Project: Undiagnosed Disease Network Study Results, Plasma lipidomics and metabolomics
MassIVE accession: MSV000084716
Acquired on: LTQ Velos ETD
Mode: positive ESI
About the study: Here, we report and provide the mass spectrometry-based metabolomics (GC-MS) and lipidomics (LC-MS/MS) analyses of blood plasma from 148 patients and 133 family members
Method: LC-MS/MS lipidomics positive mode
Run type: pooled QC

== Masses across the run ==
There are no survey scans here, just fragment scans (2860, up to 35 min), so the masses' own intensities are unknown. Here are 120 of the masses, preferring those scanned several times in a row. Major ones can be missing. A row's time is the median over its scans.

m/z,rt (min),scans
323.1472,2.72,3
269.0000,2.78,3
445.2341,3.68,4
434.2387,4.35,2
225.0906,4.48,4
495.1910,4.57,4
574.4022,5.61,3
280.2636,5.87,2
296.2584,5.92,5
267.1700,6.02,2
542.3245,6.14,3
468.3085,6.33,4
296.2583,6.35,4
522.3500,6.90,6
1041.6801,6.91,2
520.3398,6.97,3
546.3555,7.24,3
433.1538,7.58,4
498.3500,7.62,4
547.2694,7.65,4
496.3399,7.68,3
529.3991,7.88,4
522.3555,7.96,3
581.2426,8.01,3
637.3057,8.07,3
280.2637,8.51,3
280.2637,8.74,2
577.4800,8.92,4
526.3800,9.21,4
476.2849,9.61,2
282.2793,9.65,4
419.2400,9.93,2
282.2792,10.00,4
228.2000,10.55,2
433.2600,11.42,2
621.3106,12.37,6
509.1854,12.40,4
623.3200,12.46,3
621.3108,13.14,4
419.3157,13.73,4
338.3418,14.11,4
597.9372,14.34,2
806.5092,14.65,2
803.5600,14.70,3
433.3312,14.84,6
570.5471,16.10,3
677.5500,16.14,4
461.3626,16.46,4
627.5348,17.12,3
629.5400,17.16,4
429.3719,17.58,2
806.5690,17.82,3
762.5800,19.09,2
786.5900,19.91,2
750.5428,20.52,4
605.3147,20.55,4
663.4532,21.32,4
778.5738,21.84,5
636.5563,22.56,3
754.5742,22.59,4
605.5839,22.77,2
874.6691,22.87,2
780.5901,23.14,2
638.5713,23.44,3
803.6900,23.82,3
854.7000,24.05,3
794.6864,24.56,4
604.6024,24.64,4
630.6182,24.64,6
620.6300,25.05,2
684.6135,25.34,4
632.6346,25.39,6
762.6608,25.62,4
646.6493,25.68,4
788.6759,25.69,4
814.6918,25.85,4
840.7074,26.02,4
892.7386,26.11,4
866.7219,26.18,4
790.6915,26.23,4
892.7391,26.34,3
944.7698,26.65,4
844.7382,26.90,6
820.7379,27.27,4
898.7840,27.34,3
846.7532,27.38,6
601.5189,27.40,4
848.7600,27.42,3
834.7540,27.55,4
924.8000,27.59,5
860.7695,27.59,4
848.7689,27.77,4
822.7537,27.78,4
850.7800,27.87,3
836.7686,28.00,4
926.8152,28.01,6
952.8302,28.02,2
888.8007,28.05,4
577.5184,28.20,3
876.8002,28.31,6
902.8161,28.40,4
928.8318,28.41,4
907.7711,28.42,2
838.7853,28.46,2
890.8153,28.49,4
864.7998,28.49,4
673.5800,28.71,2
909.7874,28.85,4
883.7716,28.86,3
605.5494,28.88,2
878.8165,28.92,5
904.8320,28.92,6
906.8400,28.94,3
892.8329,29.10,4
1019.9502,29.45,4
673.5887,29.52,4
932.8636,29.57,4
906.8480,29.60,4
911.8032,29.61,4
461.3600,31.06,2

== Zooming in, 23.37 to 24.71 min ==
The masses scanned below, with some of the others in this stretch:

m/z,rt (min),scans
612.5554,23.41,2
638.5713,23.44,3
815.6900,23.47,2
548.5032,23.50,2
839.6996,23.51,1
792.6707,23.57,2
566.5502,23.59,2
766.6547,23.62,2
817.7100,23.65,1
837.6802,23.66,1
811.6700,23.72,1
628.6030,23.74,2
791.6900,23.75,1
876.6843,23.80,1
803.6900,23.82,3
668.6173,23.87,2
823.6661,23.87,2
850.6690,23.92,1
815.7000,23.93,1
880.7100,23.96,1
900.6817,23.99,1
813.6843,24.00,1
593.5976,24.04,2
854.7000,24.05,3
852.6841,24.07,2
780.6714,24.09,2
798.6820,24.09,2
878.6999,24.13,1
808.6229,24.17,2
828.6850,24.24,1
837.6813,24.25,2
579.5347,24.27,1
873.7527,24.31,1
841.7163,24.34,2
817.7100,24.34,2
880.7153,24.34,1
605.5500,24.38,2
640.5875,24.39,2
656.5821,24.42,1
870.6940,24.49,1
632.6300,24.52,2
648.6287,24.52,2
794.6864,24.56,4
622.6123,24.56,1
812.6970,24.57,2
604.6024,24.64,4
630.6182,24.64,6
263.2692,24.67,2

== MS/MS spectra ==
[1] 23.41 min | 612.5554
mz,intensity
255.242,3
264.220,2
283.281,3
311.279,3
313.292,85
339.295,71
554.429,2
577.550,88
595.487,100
The ion is C37H74NO5+. This scan alone may not settle the call.

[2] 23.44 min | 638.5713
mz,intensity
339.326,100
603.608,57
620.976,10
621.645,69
Best ion formula, uncertain: C39H76NO5+. This scan alone may not settle the call. Some main peaks are unassigned, so the spectrum may be mixed.

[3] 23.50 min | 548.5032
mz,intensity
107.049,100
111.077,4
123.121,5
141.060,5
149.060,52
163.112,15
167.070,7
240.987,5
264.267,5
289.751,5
[M+NH4]+ of C35H62O3; probably Irganox 1076, CCCCCCCCCCCCCCCCCCOC(=O)CCc1cc(C(C)(C)C)c(O)c(C(C)(C)C)c1 or a near isomer. (p = 0.80). Class: Fatty Acyls.
Assigned peaks:
  m/z 107.049 C7H7O+
  m/z 149.060 C9H9O2+
  m/z 163.112 C11H15O+
  m/z 167.070 C9H11O3+
  m/z 264.267 C18H34N+

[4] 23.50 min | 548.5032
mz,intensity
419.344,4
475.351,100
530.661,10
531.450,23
The ion is C35H66NO3+. This scan alone may not settle the call. Some main peaks are unassigned, so the spectrum may be mixed.

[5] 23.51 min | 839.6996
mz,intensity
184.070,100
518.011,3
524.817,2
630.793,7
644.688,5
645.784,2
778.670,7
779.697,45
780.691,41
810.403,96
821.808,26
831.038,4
The ion is C49H96N2O6P+. This scan alone may not settle the call.

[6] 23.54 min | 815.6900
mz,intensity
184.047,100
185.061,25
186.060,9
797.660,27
Best ion formula, uncertain: C47H94N2O6P+. What was isolated is the M+2 isotope of that ion.

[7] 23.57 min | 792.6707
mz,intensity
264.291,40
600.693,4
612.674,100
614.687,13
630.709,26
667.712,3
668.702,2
The ion is C48H90NO7+. This scan alone may not settle the call.

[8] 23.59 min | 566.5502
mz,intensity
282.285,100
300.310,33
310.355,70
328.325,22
Best ion formula, uncertain: C36H72NO3+. Some main peaks are unassigned, so the spectrum may be mixed.

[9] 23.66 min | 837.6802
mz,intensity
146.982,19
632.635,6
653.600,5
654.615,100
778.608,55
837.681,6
Likely the lipid SM 42:1;O2 (C47H95N2O6P, [M+Na]+). (p = 0.87).
Assigned peaks:
  m/z 146.982 C2H5NaO4P+
  m/z 778.608 C44H86NNaO6P+
  m/z 837.681 precursor

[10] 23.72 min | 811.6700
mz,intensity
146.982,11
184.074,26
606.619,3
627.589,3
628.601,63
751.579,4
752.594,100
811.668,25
Likely the lipid SM 40:0;O2 (C45H93N2O6P, [M+Na]+). (p = 0.77).
Assigned peaks:
  m/z 146.982 C2H5NaO4P+
  m/z 752.594 C42H84NNaO6P+
  m/z 811.668 precursor

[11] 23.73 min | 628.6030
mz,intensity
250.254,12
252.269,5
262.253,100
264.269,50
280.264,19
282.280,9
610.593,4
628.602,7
The ion is C42H78NO2+. (p = 0.99).
Assigned peaks:
  m/z 250.254 C17H32N+
  m/z 252.269 C17H34N+
  m/z 262.253 C18H32N+
  m/z 264.269 C18H34N+
  m/z 280.264 C18H34NO+
  m/z 282.280 C18H36NO+
  m/z 610.593 C42H76NO+
  m/z 628.602 precursor

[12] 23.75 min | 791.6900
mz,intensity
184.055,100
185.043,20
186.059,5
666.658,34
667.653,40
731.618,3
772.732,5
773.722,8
Best ion formula, uncertain: C45H94N2O6P+. What was isolated is the M+2 isotope of that ion.

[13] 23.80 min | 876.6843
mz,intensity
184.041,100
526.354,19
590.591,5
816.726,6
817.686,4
Best ion formula, uncertain: C52H95NO7P+. This scan alone may not settle the call.

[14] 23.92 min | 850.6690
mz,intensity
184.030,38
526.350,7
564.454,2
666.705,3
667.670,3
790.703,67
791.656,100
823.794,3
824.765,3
Best ion formula, uncertain: C50H93NO7P+. This scan alone may not settle the call.

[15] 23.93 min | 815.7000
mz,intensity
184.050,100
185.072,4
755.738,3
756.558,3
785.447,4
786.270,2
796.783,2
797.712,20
Tentatively the lipid SM 42:1;O2 (C47H95N2O6P, [M+H]+). (p = 0.61)

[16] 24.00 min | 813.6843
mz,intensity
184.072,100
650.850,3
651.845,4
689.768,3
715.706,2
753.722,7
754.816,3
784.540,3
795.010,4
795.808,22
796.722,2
Best ion formula, uncertain: C47H94N2O6P+. This scan alone may not settle the call.

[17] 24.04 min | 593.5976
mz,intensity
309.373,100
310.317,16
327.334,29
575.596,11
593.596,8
Best ion formula, uncertain: C38H77N2O2+. Some main peaks are unassigned, so the spectrum may be mixed.

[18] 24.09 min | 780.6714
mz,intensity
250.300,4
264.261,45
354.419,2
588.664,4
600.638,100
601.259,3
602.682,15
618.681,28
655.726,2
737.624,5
Best ion formula, uncertain: C47H90NO7+. This scan alone may not settle the call.

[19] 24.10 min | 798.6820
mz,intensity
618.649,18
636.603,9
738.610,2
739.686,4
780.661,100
The ion is C47H92NO8+. This scan alone may not settle the call.

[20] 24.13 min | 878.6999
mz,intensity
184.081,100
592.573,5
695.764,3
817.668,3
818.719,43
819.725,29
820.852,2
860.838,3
Best ion formula, uncertain: C52H97NO7P+. This scan alone may not settle the call.

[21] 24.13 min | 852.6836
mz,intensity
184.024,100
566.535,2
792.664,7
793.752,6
Best ion formula, uncertain: C50H95NO7P+.

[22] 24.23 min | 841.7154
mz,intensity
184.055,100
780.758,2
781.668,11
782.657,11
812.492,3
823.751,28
Best ion formula, uncertain: C49H98N2O6P+. This scan alone may not settle the call. Some main peaks are unassigned, so the spectrum may be mixed.

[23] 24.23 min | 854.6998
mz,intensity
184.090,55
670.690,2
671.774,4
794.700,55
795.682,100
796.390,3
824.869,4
Best ion formula, uncertain: C50H97NO7P+. This scan alone may not settle the call.

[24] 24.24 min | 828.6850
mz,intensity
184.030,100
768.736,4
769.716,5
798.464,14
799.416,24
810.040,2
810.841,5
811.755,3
The ion is C48H95NO7P+. This scan alone may not settle the call.

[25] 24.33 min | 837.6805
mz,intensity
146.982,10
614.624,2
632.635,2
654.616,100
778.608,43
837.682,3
Likely the lipid SM 42:1;O2 (C47H95N2O6P, [M+Na]+). (p = 0.83).
Assigned peaks:
  m/z 146.982 C2H5NaO4P+
  m/z 778.608 C44H86NNaO6P+
  m/z 837.682 precursor

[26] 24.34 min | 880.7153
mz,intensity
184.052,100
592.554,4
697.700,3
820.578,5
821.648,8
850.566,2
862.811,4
Likely the lipid PC O-44:4 (C52H98NO7P, [M+H]+). This scan alone may not settle the call. (p = 0.77)

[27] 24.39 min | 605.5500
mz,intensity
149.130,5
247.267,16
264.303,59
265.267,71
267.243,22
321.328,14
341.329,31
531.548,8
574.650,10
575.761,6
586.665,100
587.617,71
Best ion formula, uncertain: C39H73O4+. This scan alone may not settle the call.

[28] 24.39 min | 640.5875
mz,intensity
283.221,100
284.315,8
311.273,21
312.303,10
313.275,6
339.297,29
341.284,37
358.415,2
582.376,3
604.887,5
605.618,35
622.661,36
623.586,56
The ion is C39H78NO5+.

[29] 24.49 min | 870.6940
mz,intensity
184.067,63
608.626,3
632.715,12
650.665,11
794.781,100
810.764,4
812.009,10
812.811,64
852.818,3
Best ion formula, uncertain: C50H97NO8P+. Some main peaks are unassigned, so the spectrum may be mixed.

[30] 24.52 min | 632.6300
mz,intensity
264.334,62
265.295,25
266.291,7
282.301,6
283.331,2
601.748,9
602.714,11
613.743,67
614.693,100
Likely inorganic or metal-containing ion. This scan alone may not settle the call. (p = 0.78)

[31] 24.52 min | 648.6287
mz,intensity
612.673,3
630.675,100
The ion is C42H82NO3+. This scan alone may not settle the call. Some main peaks are unassigned, so the spectrum may be mixed.

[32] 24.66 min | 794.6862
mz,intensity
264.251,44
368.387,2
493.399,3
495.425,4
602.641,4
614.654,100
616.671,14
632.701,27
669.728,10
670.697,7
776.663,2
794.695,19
The ion is C48H92NO7+. This scan alone may not settle the call.

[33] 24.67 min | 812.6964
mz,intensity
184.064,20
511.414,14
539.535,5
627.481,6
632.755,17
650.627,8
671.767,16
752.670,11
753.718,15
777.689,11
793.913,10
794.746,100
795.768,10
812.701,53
Best ion formula, uncertain: C48H94NO8+. This scan alone may not settle the call. Some main peaks are unassigned, so the spectrum may be mixed.

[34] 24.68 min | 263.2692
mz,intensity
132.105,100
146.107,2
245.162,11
Best ion formula, uncertain: C14H35N2O2+. This scan alone may not settle the call.

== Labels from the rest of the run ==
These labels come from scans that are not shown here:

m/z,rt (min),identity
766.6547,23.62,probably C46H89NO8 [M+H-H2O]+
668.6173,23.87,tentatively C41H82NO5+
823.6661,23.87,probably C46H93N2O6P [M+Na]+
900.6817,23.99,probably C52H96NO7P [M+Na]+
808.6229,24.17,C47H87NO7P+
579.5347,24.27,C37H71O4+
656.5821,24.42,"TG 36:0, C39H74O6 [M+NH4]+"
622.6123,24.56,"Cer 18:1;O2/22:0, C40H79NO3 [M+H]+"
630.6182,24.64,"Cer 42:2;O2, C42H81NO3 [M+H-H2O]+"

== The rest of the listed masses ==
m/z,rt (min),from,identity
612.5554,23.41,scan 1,probably C37H74NO5+
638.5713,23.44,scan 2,tentatively C39H76NO5+ (the spectrum may be mixed)
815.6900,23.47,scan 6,perhaps an isotope peak of C47H94N2O6P+
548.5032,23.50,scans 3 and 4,"likely Irganox 1076 or an isomer, C35H62O3 [M+NH4]+, usually a lab contaminant"
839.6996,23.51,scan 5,probably C49H96N2O6P+
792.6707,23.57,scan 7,probably C48H90NO7+
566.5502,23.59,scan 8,tentatively C36H72NO3+ (the spectrum may be mixed)
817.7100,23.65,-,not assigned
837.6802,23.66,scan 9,"likely SM 42:1;O2, C47H95N2O6P [M+Na]+"
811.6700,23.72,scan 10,"likely SM 40:0;O2, C45H93N2O6P [M+Na]+"
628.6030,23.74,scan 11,C42H78NO2+
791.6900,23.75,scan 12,perhaps an isotope peak of C45H94N2O6P+
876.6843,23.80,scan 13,tentatively C52H95NO7P+
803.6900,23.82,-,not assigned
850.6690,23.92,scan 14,tentatively C50H93NO7P+
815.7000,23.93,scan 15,"tentatively SM 42:1;O2, C47H95N2O6P [M+H]+"
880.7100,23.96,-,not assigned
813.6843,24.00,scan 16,tentatively C47H94N2O6P+
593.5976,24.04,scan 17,tentatively C38H77N2O2+ (the spectrum may be mixed)
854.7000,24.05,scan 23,tentatively C50H97NO7P+
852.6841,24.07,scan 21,tentatively C50H95NO7P+
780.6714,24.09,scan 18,tentatively C47H90NO7+
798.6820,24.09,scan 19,probably C47H92NO8+
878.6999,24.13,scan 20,tentatively C52H97NO7P+
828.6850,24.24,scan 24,probably C48H95NO7P+
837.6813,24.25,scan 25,"likely SM 42:1;O2, C47H95N2O6P [M+Na]+"
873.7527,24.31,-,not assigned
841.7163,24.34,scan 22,tentatively C49H98N2O6P+ (the spectrum may be mixed)
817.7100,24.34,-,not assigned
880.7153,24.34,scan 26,"likely PC O-44:4, C52H98NO7P [M+H]+"
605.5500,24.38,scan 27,tentatively C39H73O4+
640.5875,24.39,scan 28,probably C39H78NO5+
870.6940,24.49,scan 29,tentatively C50H97NO8P+ (the spectrum may be mixed)
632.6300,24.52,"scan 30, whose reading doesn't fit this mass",not assigned
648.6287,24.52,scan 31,probably C42H82NO3+ (the spectrum may be mixed)
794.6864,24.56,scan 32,probably C48H92NO7+
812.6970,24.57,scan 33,tentatively C48H94NO8+ (the spectrum may be mixed)
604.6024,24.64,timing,probably [M+H-H2O]+ of the molecule that gives 622.6123 (Cer 18:1;O2/22:0)
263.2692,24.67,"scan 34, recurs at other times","tentatively C14H35N2O2+ (perhaps background, or a peak's tail)"

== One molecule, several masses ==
- At 24.56 min, 2 masses probably come from one molecule, Cer 18:1;O2/22:0 (C40H79NO3): 622.6123 [M+H]+ and 604.6024 [M+H-H2O]+.